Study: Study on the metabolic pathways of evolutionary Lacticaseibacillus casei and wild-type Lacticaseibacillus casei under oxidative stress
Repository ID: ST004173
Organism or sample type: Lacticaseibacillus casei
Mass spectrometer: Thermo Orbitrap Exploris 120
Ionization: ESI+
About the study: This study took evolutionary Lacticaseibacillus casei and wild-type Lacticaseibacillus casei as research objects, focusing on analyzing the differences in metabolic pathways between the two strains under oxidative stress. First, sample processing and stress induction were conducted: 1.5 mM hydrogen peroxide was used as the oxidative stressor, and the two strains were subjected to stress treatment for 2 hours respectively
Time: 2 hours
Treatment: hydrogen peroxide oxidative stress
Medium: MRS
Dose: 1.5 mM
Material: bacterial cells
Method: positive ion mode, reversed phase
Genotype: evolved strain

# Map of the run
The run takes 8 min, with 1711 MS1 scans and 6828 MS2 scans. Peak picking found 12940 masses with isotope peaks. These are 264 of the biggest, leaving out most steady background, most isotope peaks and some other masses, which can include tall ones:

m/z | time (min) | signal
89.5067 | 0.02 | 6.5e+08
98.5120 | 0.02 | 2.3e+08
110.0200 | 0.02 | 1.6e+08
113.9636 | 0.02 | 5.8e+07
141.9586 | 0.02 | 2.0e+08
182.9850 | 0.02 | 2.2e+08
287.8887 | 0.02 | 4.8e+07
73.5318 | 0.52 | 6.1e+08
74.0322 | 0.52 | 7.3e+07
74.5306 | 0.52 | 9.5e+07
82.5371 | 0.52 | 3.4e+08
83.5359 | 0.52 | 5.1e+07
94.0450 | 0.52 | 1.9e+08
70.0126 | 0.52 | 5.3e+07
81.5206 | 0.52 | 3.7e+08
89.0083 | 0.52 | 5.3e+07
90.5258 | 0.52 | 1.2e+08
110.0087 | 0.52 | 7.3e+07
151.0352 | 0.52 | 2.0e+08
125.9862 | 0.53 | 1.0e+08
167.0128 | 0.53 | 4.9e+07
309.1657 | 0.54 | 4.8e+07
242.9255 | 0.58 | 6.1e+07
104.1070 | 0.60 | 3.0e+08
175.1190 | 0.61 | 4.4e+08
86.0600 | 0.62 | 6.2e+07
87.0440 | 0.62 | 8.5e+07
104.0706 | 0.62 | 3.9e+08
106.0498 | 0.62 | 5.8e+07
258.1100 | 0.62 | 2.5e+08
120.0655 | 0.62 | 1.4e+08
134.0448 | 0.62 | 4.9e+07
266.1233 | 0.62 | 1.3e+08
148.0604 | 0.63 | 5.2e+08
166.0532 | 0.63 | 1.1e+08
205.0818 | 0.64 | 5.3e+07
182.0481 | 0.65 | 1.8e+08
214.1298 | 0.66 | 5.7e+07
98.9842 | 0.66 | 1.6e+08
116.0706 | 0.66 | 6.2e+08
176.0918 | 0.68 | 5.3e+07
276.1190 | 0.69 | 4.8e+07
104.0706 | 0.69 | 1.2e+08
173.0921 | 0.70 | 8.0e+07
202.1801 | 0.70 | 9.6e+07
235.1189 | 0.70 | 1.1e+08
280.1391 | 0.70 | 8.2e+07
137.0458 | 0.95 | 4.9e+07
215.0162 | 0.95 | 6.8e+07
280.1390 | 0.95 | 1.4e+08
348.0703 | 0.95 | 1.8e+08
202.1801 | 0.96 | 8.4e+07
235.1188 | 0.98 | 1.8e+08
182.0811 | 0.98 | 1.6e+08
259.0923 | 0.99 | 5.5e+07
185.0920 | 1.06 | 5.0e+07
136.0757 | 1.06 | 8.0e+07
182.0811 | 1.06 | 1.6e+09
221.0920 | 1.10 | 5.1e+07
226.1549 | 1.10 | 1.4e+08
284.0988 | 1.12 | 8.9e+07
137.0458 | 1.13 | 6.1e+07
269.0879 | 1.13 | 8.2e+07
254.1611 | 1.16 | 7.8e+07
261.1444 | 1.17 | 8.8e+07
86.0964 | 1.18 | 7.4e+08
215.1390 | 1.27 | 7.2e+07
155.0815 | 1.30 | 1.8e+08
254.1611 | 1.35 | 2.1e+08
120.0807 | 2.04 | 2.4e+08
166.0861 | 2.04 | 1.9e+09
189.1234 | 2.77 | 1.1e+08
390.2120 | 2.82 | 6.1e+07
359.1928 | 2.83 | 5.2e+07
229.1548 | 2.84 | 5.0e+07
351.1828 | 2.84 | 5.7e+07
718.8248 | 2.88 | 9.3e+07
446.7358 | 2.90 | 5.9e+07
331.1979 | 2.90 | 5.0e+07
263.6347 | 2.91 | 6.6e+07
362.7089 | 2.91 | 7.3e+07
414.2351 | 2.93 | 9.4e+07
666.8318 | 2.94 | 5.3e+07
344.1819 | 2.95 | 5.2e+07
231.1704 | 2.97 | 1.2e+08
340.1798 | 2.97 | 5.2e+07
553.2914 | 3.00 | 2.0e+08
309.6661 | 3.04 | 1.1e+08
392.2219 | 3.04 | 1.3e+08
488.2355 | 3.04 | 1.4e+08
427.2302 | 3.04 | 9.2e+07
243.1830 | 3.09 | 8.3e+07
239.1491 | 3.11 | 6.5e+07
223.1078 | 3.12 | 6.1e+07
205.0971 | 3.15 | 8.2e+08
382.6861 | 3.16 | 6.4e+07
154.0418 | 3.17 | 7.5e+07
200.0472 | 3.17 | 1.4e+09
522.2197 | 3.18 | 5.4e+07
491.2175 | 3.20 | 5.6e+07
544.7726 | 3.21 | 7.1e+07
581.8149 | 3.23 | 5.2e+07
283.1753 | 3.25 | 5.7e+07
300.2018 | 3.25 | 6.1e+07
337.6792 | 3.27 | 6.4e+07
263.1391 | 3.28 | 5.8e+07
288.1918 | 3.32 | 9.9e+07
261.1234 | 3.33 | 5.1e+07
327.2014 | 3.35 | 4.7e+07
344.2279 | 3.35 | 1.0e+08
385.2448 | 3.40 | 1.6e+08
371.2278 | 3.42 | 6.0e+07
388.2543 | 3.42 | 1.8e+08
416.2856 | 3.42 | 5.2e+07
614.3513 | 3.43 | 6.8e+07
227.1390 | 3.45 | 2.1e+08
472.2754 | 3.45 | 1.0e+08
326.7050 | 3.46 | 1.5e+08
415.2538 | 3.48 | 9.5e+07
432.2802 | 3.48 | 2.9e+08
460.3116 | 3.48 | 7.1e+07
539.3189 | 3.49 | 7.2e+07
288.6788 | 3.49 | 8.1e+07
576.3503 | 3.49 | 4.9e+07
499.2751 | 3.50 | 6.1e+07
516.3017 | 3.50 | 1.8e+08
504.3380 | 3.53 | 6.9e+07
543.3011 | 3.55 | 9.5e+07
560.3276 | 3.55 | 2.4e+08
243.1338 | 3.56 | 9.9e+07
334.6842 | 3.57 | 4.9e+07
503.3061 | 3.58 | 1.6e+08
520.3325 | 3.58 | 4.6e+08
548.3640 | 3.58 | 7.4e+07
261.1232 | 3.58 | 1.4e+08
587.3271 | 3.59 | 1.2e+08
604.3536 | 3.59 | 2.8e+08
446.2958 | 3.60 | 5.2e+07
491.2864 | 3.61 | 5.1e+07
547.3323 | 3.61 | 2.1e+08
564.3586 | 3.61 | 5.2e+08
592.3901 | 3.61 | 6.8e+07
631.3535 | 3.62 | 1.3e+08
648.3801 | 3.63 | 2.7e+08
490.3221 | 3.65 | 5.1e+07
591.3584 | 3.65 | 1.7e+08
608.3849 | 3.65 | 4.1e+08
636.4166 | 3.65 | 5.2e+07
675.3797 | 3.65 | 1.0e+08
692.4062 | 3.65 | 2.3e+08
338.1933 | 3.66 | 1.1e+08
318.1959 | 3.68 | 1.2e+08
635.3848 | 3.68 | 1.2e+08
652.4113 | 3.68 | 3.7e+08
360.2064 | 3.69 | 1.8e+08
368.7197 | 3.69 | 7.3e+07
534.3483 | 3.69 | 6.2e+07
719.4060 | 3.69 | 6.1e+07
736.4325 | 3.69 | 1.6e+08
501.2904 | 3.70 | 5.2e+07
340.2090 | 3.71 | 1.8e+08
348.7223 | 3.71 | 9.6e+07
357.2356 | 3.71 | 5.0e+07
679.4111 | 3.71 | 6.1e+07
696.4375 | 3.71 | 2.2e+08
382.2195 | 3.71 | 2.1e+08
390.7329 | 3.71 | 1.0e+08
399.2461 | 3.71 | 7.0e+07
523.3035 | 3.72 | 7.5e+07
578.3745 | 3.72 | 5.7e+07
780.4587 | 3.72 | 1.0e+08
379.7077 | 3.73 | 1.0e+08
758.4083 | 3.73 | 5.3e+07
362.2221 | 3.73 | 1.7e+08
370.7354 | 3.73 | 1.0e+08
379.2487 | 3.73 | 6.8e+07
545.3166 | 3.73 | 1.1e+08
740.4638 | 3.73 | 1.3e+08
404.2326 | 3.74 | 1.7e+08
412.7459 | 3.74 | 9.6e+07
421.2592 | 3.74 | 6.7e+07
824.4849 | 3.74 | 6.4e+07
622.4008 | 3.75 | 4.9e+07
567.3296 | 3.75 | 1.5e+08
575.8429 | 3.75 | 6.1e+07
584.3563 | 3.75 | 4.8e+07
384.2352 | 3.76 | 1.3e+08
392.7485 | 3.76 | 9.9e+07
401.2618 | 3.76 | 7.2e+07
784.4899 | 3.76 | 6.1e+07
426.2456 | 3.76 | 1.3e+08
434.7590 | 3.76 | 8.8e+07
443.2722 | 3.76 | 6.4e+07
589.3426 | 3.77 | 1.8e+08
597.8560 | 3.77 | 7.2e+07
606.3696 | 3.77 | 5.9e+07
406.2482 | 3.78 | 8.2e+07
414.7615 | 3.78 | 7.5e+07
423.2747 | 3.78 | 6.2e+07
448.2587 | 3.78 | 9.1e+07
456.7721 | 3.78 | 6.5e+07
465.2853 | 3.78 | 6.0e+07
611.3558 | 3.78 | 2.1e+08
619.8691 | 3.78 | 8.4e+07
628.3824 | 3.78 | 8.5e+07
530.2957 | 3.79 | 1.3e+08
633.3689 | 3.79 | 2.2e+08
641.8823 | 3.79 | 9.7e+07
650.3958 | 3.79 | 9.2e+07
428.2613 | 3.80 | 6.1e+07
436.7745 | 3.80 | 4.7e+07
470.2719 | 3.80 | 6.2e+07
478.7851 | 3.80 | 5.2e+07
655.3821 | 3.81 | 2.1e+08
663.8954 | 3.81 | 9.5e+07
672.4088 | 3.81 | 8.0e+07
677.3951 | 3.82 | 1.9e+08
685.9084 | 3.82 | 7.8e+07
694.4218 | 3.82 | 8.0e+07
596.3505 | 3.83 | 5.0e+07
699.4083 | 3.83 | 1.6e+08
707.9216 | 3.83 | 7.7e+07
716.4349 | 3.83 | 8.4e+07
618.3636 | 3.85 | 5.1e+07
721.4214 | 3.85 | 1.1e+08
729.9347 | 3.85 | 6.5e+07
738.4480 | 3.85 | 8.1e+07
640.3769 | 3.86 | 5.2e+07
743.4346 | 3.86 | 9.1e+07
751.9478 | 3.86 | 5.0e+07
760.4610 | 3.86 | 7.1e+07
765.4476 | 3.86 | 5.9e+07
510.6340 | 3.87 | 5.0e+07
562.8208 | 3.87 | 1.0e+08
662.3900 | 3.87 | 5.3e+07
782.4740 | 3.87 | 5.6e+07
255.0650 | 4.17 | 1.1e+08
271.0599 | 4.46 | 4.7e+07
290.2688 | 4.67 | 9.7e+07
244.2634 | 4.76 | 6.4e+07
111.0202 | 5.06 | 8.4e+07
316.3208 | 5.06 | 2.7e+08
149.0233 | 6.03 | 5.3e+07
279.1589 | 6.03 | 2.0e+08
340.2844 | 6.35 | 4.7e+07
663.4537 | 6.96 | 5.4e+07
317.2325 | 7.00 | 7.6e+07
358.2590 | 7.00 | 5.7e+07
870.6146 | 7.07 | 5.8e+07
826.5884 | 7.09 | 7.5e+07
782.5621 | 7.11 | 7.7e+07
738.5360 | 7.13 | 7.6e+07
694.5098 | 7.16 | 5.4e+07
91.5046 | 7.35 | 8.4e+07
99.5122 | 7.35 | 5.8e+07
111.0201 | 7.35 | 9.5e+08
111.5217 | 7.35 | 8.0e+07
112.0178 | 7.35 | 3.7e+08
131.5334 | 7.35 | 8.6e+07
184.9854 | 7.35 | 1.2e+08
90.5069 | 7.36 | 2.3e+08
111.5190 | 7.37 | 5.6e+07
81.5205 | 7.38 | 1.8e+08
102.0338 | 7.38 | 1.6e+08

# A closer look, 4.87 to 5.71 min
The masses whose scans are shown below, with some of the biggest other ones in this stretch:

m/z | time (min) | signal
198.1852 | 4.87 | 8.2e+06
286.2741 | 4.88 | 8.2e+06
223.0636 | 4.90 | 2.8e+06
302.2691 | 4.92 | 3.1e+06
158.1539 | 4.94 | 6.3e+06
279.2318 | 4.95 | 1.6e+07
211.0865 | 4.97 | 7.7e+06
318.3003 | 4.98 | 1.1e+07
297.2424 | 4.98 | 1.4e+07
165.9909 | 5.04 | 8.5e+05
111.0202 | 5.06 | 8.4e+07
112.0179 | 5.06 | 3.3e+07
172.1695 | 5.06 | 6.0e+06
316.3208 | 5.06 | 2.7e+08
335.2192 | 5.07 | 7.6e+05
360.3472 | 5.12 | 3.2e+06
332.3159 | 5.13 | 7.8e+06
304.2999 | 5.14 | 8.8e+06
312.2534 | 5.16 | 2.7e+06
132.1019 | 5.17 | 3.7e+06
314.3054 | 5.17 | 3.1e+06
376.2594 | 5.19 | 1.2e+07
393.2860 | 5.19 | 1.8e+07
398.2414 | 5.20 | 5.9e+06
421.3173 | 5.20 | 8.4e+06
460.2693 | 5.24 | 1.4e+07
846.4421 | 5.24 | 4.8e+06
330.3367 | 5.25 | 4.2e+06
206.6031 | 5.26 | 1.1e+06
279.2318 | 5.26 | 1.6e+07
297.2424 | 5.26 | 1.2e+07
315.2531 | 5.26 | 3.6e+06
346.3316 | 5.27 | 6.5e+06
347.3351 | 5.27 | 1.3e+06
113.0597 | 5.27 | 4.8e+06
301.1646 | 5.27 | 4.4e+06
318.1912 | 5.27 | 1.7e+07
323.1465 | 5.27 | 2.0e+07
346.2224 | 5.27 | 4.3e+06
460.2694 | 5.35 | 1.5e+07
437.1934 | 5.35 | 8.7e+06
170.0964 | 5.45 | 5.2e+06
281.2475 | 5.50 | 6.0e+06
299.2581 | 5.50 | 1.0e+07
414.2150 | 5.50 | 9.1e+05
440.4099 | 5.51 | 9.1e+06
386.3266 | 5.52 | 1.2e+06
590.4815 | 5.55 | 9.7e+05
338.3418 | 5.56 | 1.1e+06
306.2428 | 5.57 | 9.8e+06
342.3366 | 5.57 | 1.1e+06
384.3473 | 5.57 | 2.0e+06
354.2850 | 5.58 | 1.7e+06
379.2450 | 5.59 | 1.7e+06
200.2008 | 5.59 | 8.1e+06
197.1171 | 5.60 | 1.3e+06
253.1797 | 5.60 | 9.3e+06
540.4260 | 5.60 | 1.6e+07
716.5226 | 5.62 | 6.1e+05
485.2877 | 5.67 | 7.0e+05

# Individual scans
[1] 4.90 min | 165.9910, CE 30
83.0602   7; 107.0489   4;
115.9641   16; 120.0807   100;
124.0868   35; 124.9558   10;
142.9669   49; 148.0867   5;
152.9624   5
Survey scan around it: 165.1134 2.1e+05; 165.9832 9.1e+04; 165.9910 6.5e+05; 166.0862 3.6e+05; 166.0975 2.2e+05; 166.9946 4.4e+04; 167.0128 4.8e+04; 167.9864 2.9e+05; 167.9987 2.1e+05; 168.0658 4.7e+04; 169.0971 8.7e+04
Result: Unknown. The spectrum may be mixed.

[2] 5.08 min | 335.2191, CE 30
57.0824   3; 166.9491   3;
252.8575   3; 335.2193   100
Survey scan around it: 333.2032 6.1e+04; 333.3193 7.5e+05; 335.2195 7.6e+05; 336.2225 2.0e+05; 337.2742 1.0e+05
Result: Composition C18H32NaO4+; not identified further. Another ion of the same compound would help confirm this.

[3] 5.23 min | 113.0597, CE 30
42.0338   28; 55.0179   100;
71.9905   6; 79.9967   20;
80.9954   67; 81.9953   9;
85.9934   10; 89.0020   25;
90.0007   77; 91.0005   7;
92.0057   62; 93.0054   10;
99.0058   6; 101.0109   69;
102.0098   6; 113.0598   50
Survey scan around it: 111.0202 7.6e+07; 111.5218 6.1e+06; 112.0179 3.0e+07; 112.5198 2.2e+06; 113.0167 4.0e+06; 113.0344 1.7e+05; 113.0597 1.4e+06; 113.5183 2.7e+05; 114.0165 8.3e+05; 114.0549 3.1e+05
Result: Ion formula probably C6H9O2+. Possibly formed in the source. Some main peaks are unassigned, so the spectrum may be mixed. The spectrum may be mixed.

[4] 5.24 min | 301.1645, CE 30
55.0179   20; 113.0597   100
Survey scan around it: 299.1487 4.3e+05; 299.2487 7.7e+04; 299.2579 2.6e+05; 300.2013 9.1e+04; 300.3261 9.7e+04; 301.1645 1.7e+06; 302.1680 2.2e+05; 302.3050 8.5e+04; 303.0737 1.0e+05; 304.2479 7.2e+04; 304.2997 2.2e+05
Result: Ion formula probably C15H25O6+.
Structure candidates for C15H24O6 [M+H]+, most likely first: 2-[2-(2-prop-2-enoyloxypropoxy)propoxy]propyl prop-2-enoate, C=CC(=O)OCC(C)OCC(C)OCC(C)OC(=O)C=C: 0.22 | C=CC(=O)OC(C)COCC(C)OCC(C)OC(=O)C=C: 0.05 | not listed: 0.73
Peaks: 55.0179: C3H3O+ | 113.0597: C6H9O2+

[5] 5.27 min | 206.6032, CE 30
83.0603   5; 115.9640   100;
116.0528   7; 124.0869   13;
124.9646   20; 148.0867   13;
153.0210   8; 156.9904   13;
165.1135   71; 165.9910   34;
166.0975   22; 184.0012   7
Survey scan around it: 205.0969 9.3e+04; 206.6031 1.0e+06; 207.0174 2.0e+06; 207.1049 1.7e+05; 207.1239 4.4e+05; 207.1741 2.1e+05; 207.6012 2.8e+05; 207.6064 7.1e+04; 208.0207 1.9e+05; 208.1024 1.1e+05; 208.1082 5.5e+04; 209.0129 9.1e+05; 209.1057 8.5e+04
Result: No annotation. The spectrum may be mixed.

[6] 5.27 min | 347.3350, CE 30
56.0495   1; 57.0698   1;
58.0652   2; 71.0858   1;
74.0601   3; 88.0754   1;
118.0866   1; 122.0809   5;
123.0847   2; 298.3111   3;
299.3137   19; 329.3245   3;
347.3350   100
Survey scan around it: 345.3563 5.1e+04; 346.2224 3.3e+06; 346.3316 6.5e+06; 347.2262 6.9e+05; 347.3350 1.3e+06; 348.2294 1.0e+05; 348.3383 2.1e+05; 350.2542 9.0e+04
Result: Composition C20H44NO3+; not identified further. What was isolated is the M+1 isotope of that ion.

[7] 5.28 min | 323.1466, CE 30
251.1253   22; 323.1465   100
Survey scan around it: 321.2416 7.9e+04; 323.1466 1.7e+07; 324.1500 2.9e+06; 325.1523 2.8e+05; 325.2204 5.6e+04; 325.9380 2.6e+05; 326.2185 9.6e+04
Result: Elutes with scan 4, and the two masses fit one molecule, C15H24O6, as [M+H]+ there and [M+Na]+ here. So this ion is probably C15H24NaO6+.
Peaks: 251.1253: C12H20NaO4+ (C3H4O2 lost) | 323.1465: C15H24NaO6+ precursor

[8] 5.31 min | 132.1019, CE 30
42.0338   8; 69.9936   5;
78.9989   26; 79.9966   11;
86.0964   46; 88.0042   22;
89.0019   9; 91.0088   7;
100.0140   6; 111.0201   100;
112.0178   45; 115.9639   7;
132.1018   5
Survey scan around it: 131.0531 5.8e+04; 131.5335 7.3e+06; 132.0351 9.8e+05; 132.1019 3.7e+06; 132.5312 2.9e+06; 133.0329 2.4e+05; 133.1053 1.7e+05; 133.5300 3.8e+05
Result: Composition C6H14NO2+; not identified further. Some main peaks are unassigned, so the spectrum may be mixed. The spectrum may be mixed.

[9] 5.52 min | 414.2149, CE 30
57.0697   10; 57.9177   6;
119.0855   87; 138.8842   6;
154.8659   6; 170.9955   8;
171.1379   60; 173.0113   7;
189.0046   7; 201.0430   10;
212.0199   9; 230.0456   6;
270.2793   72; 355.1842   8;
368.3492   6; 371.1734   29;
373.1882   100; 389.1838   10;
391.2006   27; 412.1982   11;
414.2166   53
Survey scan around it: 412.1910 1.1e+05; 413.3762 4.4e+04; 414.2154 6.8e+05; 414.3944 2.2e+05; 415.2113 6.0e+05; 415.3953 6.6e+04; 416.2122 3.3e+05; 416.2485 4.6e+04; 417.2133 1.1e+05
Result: Fragments with one fitting formula: 171.1379 C10H19O2+, 119.0855 C9H11+, 57.0697 C4H9+.

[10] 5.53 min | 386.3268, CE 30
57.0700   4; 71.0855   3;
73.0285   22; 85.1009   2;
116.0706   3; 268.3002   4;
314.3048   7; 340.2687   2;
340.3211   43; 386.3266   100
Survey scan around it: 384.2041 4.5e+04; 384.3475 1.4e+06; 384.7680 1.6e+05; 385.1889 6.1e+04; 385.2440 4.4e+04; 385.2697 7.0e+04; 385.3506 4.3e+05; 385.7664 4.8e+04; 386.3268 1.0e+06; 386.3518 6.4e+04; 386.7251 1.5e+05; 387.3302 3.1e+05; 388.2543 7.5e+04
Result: Ion formula probably C22H44NO4+. Class: Carboxylic acids and derivatives.
Peaks: 57.0700: C4H9+ | 71.0855: C5H11+ | 73.0285: C3H5O2+ | 85.1009: C6H13+ | 116.0706: C5H10NO2+ | 268.3002: C18H38N+ | 314.3048: C19H40NO2+ (C3H4O2 lost) | 340.3211: C21H42NO2+ (CH2O2 lost) | 386.3266: C22H44NO4+ precursor

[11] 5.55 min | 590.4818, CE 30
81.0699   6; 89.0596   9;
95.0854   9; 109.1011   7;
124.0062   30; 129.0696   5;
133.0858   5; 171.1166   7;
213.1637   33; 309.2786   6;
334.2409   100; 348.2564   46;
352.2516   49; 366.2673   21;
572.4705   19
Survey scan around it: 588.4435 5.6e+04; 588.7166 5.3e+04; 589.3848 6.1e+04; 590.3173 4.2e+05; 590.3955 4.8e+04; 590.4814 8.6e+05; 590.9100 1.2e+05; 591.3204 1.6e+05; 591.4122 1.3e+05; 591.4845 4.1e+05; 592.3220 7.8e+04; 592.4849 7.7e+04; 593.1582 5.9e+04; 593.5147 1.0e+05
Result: C33H67NO5S, [M+H]+: CCCCCCCCCCCCCCCC(O)C(CS(=O)(=O)O)NC(=O)CCCCCCCCCCCCCC or an isomer (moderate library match). Branching and double-bond position are not determined by this spectrum.
Peaks: 81.0699: C6H9+ | 95.0854: C7H11+ | 109.1011: C8H13+ | 124.0062: C2H6NO3S+ | 171.1166: C13H15+ | 334.2409: C17H36NO3S+ | 348.2564: C18H38NO3S+ | 352.2516: C17H38NO4S+ | 366.2673: C18H40NO4S+ | 572.4705: C33H66NO4S+ (H2O lost)

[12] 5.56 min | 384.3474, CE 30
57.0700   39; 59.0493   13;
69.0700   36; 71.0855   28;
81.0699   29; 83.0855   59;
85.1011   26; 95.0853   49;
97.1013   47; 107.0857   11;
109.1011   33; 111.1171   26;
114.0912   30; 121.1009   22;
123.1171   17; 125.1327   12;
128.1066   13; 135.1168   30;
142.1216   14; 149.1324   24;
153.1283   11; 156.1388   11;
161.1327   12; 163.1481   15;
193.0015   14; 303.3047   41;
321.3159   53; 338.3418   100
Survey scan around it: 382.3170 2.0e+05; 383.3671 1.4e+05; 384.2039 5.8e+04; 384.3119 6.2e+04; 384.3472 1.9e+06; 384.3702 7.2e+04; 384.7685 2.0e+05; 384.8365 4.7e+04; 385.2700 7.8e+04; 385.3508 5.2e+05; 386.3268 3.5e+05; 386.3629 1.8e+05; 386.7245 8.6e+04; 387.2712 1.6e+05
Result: Ion C23H46NO3+, likely [M+H]+ of C23H45NO3; structure open.
Structure candidates for C23H45NO3 [M+H]+, most likely first: 23-amino-23-oxotricosanoic acid, NC(=O)CCCCCCCCCCCCCCCCCCCCCC(=O)O: 0.14 | not listed: 0.86
Peaks: 57.0700: C4H9+ | 59.0493: C3H7O+ | 69.0700: C5H9+ | 71.0855: C5H11+ | 81.0699: C6H9+ | 83.0855: C6H11+ | 85.1011: C6H13+ | 95.0853: C7H11+ | 97.1013: C7H13+ | 107.0857: C8H11+ | 109.1011: C8H13+ | 111.1171: C8H15+ | 114.0912: C6H12NO+ | 121.1009: C9H13+ | 123.1171: C9H15+ | 125.1327: C9H17+ | 128.1066: C7H14NO+ | 135.1168: C10H15+ | 142.1216: C8H16NO+ | 149.1324: C11H17+ | 153.1283: C10H17O+ | 156.1388: C9H18NO+ | 161.1327: C12H17+ | 163.1481: C12H19+ | 303.3047: C22H39+ | 321.3159: C22H41O+ (CH5NO2 lost) | 338.3418: C22H44NO+ (CH2O2 lost)

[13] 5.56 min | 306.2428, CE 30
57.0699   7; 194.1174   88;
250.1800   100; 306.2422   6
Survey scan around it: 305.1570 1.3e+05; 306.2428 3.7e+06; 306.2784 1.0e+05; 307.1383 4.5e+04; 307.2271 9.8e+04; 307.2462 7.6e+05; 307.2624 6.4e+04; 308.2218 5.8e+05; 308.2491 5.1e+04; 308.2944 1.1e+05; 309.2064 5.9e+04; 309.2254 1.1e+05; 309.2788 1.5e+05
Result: Composition C19H32NO2+; not identified further. Class: Benzene and substituted derivatives.
Peaks: 57.0699: C4H9+ | 194.1174: C11H16NO2+ | 250.1800: C15H24NO2+ (C4H8 lost) | 306.2422: C19H32NO2+ precursor

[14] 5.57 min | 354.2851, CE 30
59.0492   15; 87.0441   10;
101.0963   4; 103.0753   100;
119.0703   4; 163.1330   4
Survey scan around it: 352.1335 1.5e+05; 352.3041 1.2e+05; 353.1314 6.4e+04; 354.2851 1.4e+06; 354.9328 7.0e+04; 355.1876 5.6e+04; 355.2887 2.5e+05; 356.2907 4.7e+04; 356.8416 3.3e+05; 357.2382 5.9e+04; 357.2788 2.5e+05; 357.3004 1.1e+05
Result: Ion C17H40NO6+, likely [M+NH4]+ of C17H36O6; structure open. Class: Organooxygen compounds.
Structure candidates for C17H36O6 [M+NH4]+, most likely first: CCCCOCCOCCOCOCCOCCOCCCC: 0.42 | not listed: 0.58
Peaks: 59.0492: C3H7O+ | 87.0441: C4H7O2+ | 101.0963: C6H13O+ | 103.0753: C5H11O2+ | 119.0703: C5H11O3+ | 163.1330: C8H19O3+

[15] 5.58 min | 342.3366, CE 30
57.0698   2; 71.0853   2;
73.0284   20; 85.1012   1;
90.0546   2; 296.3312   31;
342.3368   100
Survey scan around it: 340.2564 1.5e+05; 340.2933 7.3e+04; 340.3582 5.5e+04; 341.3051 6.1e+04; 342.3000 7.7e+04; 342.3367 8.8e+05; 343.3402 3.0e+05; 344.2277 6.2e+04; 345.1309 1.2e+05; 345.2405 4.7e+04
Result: Level 3: C21H43NO2 | [M+H]+ | C(CCCCCCCCCCCC)CCCCCNC(C)C(=O)O or isomer Branching and double-bond position are not determined by this spectrum.
Peaks: 57.0698: C4H9+ | 71.0853: C5H11+ | 85.1012: C6H13+ | 90.0546: C3H8NO2+ | 296.3312: C20H42N+ (CH2O2 lost) | 342.3368: C21H44NO2+ precursor

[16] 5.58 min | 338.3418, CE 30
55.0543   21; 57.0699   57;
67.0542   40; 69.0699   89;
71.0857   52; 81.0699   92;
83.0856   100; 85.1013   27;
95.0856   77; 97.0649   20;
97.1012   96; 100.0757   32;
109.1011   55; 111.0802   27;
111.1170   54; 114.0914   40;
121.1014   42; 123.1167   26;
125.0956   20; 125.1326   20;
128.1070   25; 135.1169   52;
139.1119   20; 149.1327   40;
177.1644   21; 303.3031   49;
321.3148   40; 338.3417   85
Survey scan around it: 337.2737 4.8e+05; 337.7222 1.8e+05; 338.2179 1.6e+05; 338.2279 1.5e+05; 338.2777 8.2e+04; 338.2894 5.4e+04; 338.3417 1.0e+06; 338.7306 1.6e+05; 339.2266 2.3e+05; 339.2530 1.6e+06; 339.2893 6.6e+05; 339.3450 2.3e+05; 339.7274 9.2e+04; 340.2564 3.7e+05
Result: Elutes with scan 12, which has this ion among its fragments, so it may be a piece formed before the scan. Going by this scan only: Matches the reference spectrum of FA 22:1 amide: C22H43NO, ion [M+H]+.
Peaks: 55.0543: C4H7+ | 57.0699: C4H9+ | 67.0542: C5H7+ | 69.0699: C5H9+ | 71.0857: C5H11+ | 81.0699: C6H9+ | 83.0856: C6H11+ | 85.1013: C6H13+ | 95.0856: C7H11+ | 97.0649: C6H9O+ | 97.1012: C7H13+ | 100.0757: C5H10NO+ | 109.1011: C8H13+ | 111.0802: C7H11O+ | 111.1170: C8H15+ | 114.0914: C6H12NO+ | 121.1014: C9H13+ | 123.1167: C9H15+ | 125.0956: C8H13O+ | 125.1326: C9H17+ | 128.1070: C7H14NO+ | 135.1169: C10H15+ | 139.1119: C9H15O+ | 149.1327: C11H17+ | 177.1644: C13H21+ | 321.3148: C22H41O+ (NH3 lost) | 338.3417: C22H44NO+ precursor

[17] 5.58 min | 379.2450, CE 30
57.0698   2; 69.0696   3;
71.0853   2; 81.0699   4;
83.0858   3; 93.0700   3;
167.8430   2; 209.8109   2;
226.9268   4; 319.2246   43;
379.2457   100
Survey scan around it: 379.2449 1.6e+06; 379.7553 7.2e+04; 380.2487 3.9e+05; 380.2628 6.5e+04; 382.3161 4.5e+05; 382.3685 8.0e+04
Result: Ion C20H36NaO5+, likely [M+Na]+ of C20H36O5; structure open.
Structure candidates for C20H36O5 [M+Na]+, most likely first: CCCCCCCCCCCCC(O)C1(O)C(O)C=CC1OC(C)=O: 0.12 | CCCCCCCCCCCCC(OC(C)=O)C1(O)C(O)C=CC1O: 0.10 | not listed: 0.78
Peaks: 57.0698: C4H9+ | 69.0696: C5H9+ | 71.0853: C5H11+ | 81.0699: C6H9+ | 83.0858: C6H11+ | 93.0700: C7H9+ | 319.2246: C18H32NaO3+ (C2H4O2 lost) | 379.2457: C20H36NaO5+ precursor

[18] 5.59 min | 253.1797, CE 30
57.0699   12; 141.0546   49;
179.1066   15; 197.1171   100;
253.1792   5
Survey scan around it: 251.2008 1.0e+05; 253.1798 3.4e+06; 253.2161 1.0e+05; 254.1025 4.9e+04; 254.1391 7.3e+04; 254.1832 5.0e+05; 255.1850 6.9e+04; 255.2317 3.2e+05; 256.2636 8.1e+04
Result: Ion C15H25O3+, likely [M+H]+ of C15H24O3; structure open.
Structure candidates for C15H24O3 [M+H]+, most likely first: 5,7-ditert-butyl-8-oxabicyclo[3.2.1]octane-3,6-dione, CC(C)(C)C1C(=O)C2(C(C)(C)C)CC(=O)CC1O2: 0.09 | CC(C)(C)CC(=O)C=CC=CC(=O)OC(C)(C)C (in silico): 0.04 | not listed: 0.87
Peaks: 57.0699: C4H9+ | 141.0546: C7H9O3+ | 179.1066: C11H15O2+ (C4H10O lost) | 197.1171: C11H17O3+ (C4H8 lost) | 253.1792: C15H25O3+ precursor

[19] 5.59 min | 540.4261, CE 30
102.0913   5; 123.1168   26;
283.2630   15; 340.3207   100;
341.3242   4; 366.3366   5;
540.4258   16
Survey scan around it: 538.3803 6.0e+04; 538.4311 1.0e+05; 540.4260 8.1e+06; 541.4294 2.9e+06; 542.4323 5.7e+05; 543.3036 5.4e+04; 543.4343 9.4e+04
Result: Composition C31H58NO6+; not identified further. Class: Fatty Acyls.
Peaks: 102.0913: C5H12NO+ | 123.1168: C9H15+ | 283.2630: C18H35O2+ | 340.3207: C21H42NO2+ | 366.3366: C23H44NO2+ | 540.4258: C31H58NO6+ precursor

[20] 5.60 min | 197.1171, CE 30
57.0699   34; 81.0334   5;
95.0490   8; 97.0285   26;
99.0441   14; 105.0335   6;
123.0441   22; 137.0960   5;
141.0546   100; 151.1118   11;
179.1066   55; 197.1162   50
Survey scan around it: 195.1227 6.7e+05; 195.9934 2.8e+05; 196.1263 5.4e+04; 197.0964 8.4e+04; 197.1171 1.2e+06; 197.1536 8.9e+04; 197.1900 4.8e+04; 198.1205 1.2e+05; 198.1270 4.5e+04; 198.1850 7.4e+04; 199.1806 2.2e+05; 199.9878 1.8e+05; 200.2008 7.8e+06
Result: Comes out with scan 18, which has this ion among its fragments, so it may be a piece broken off in the ion source. From this scan alone: Composition C11H17O3+; not identified further.
Peaks: 57.0699: C4H9+ | 81.0334: C5H5O+ | 95.0490: C6H7O+ | 97.0285: C5H5O2+ | 99.0441: C5H7O2+ (C6H10O lost) | 105.0335: C7H5O+ | 123.0441: C7H7O2+ (C4H10O lost) | 137.0960: C9H13O+ (C2H4O2 lost) | 141.0546: C7H9O3+ (C4H8 lost) | 151.1118: C10H15O+ (CH2O2 lost) | 179.1066: C11H15O2+ (H2O lost) | 197.1162: C11H17O3+ precursor

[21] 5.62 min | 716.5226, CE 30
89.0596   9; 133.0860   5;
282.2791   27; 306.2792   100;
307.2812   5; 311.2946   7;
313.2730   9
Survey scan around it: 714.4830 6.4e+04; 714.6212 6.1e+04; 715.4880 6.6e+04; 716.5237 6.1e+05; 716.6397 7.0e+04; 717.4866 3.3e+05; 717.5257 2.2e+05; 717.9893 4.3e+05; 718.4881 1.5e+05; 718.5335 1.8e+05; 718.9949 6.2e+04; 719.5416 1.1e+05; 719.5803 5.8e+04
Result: Tentatively LNAPE 16:0/N-18:2, CCCCCC=CCC=CCCCCCCCC(=O)NCCOP(=O)(O)OCC(O)COC(=O)CCCCCCCCCCCCCCC or a related isomer (C39H74NO8P, [M+H]+). Class: Glycerophospholipids.
Peaks: 282.2791: C18H36NO+ | 306.2792: C20H36NO+ | 311.2946: C20H39O2+ | 313.2730: C19H37O3+

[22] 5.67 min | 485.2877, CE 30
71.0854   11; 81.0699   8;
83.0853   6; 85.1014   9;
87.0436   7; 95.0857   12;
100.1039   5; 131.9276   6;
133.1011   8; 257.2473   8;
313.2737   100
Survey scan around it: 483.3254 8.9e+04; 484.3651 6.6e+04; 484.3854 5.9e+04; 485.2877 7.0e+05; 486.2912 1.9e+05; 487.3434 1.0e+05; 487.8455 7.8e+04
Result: Tentatively the lipid LPG 16:0 (C22H45O9P, [M+H]+).
Peaks: 71.0854: C5H11+ | 81.0699: C6H9+ | 83.0853: C6H11+ | 85.1014: C6H13+ | 87.0436: C4H7O2+ | 95.0857: C7H11+ | 133.1011: C10H13+ | 257.2473: C16H33O2+ | 313.2737: C19H37O3+

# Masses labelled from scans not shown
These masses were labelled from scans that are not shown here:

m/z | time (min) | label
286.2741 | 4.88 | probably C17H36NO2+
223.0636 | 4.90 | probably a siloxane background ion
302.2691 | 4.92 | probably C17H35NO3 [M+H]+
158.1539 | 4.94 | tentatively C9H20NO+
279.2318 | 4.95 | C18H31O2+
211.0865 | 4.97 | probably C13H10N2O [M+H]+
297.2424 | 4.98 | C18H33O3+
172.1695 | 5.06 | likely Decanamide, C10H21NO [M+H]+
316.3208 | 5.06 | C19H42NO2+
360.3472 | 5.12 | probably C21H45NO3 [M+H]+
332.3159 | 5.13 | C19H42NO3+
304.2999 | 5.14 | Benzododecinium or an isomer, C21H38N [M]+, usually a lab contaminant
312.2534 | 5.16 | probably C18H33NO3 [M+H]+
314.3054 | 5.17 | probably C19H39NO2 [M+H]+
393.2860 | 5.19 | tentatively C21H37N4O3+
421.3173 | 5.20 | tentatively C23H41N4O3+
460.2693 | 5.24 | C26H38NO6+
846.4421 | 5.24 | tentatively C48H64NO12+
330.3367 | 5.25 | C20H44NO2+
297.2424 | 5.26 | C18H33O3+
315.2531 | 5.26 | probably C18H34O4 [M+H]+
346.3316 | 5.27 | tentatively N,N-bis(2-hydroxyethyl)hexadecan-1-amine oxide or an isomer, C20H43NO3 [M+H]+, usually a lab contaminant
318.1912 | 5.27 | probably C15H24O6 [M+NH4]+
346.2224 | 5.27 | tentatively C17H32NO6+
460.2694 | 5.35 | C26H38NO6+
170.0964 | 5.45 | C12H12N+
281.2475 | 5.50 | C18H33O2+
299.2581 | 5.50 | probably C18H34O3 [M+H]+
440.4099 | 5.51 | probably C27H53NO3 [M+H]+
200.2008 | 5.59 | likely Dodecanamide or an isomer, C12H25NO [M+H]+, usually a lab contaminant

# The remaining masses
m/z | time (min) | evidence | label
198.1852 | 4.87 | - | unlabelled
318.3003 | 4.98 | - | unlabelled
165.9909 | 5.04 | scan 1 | unlabelled
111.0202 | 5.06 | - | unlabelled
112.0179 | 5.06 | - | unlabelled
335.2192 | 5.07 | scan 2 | probably C18H32NaO4+
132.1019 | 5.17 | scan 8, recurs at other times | probably C6H14NO2+ (the spectrum may be mixed) (perhaps background, or a peak's tail)
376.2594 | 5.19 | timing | probably [M+H]+ of the molecule that gives 393.2860 (tentatively C21H33N3O3)
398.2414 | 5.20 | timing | probably [M+Na]+ of the molecule that gives 393.2860 (tentatively C21H33N3O3)
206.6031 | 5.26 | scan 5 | unlabelled
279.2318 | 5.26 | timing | probably [M+H-2H2O]+ of the molecule that gives 315.2531 (C18H34O4)
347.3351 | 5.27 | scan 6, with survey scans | probably an isotope peak of 346.3316
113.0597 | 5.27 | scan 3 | tentatively C6H9O2+ (the spectrum may be mixed)
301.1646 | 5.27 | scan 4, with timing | probably [M+H]+ of the molecule that gives 318.1912 (C15H24O6)
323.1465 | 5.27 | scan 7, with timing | probably [M+Na]+ of the molecule that gives 318.1912 (C15H24O6)
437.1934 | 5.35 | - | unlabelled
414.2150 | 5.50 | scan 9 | unlabelled
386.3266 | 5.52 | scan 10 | tentatively C22H44NO4+
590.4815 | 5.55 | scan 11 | tentatively CCCCCCCCCCCCCCCC(O)C(CS(=O)(=O)O)NC(=O)CCCCCCCCCCCCCC or an isomer, C33H67NO5S [M+H]+
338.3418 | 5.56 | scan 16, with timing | putatively FA 22:1 amide, C22H43NO [M+H]+, usually a lab contaminant, though it may just be an in-source fragment of the molecule that gives 384.3473 (C23H45NO3)
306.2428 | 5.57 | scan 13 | C19H32NO2+
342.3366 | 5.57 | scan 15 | tentatively CCCCCCCCCCCCCCCCCCNC(C)C(=O)O or an isomer, C21H43NO2 [M+H]+
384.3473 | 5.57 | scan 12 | probably C23H45NO3 [M+H]+
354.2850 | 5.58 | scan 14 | probably C17H36O6 [M+NH4]+
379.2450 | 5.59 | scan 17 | probably C20H36O5 [M+Na]+
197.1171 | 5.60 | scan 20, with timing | C11H17O3+, probably an in-source fragment of the molecule that gives 253.1797 (C15H24O3)
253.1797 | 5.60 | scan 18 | probably C15H24O3 [M+H]+
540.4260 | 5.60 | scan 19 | C31H58NO6+
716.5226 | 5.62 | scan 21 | tentatively LNAPE 16:0/N-18:2 or an isomer, C39H74NO8P [M+H]+
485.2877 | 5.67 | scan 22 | tentatively LPG 16:0, C22H45O9P [M+H]+

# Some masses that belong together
- At 5.19 min, 3 masses probably come from one molecule, C21H33N3O3: 393.2860 [M+NH4]+, 376.2594 [M+H]+ and 398.2414 [M+Na]+.
- At 5.26 min, 2 masses probably come from one molecule, C18H34O4: 315.2531 [M+H]+ and 279.2318 [M+H-2H2O]+.
- At 5.27 min, 3 masses probably come from one molecule, C15H24O6: 318.1912 [M+NH4]+, 301.1646 [M+H]+ and 323.1465 [M+Na]+.
- At 5.60 min, 2 masses probably come from one molecule, C15H24O3: 253.1797 [M+H]+ and 197.1171 fragment.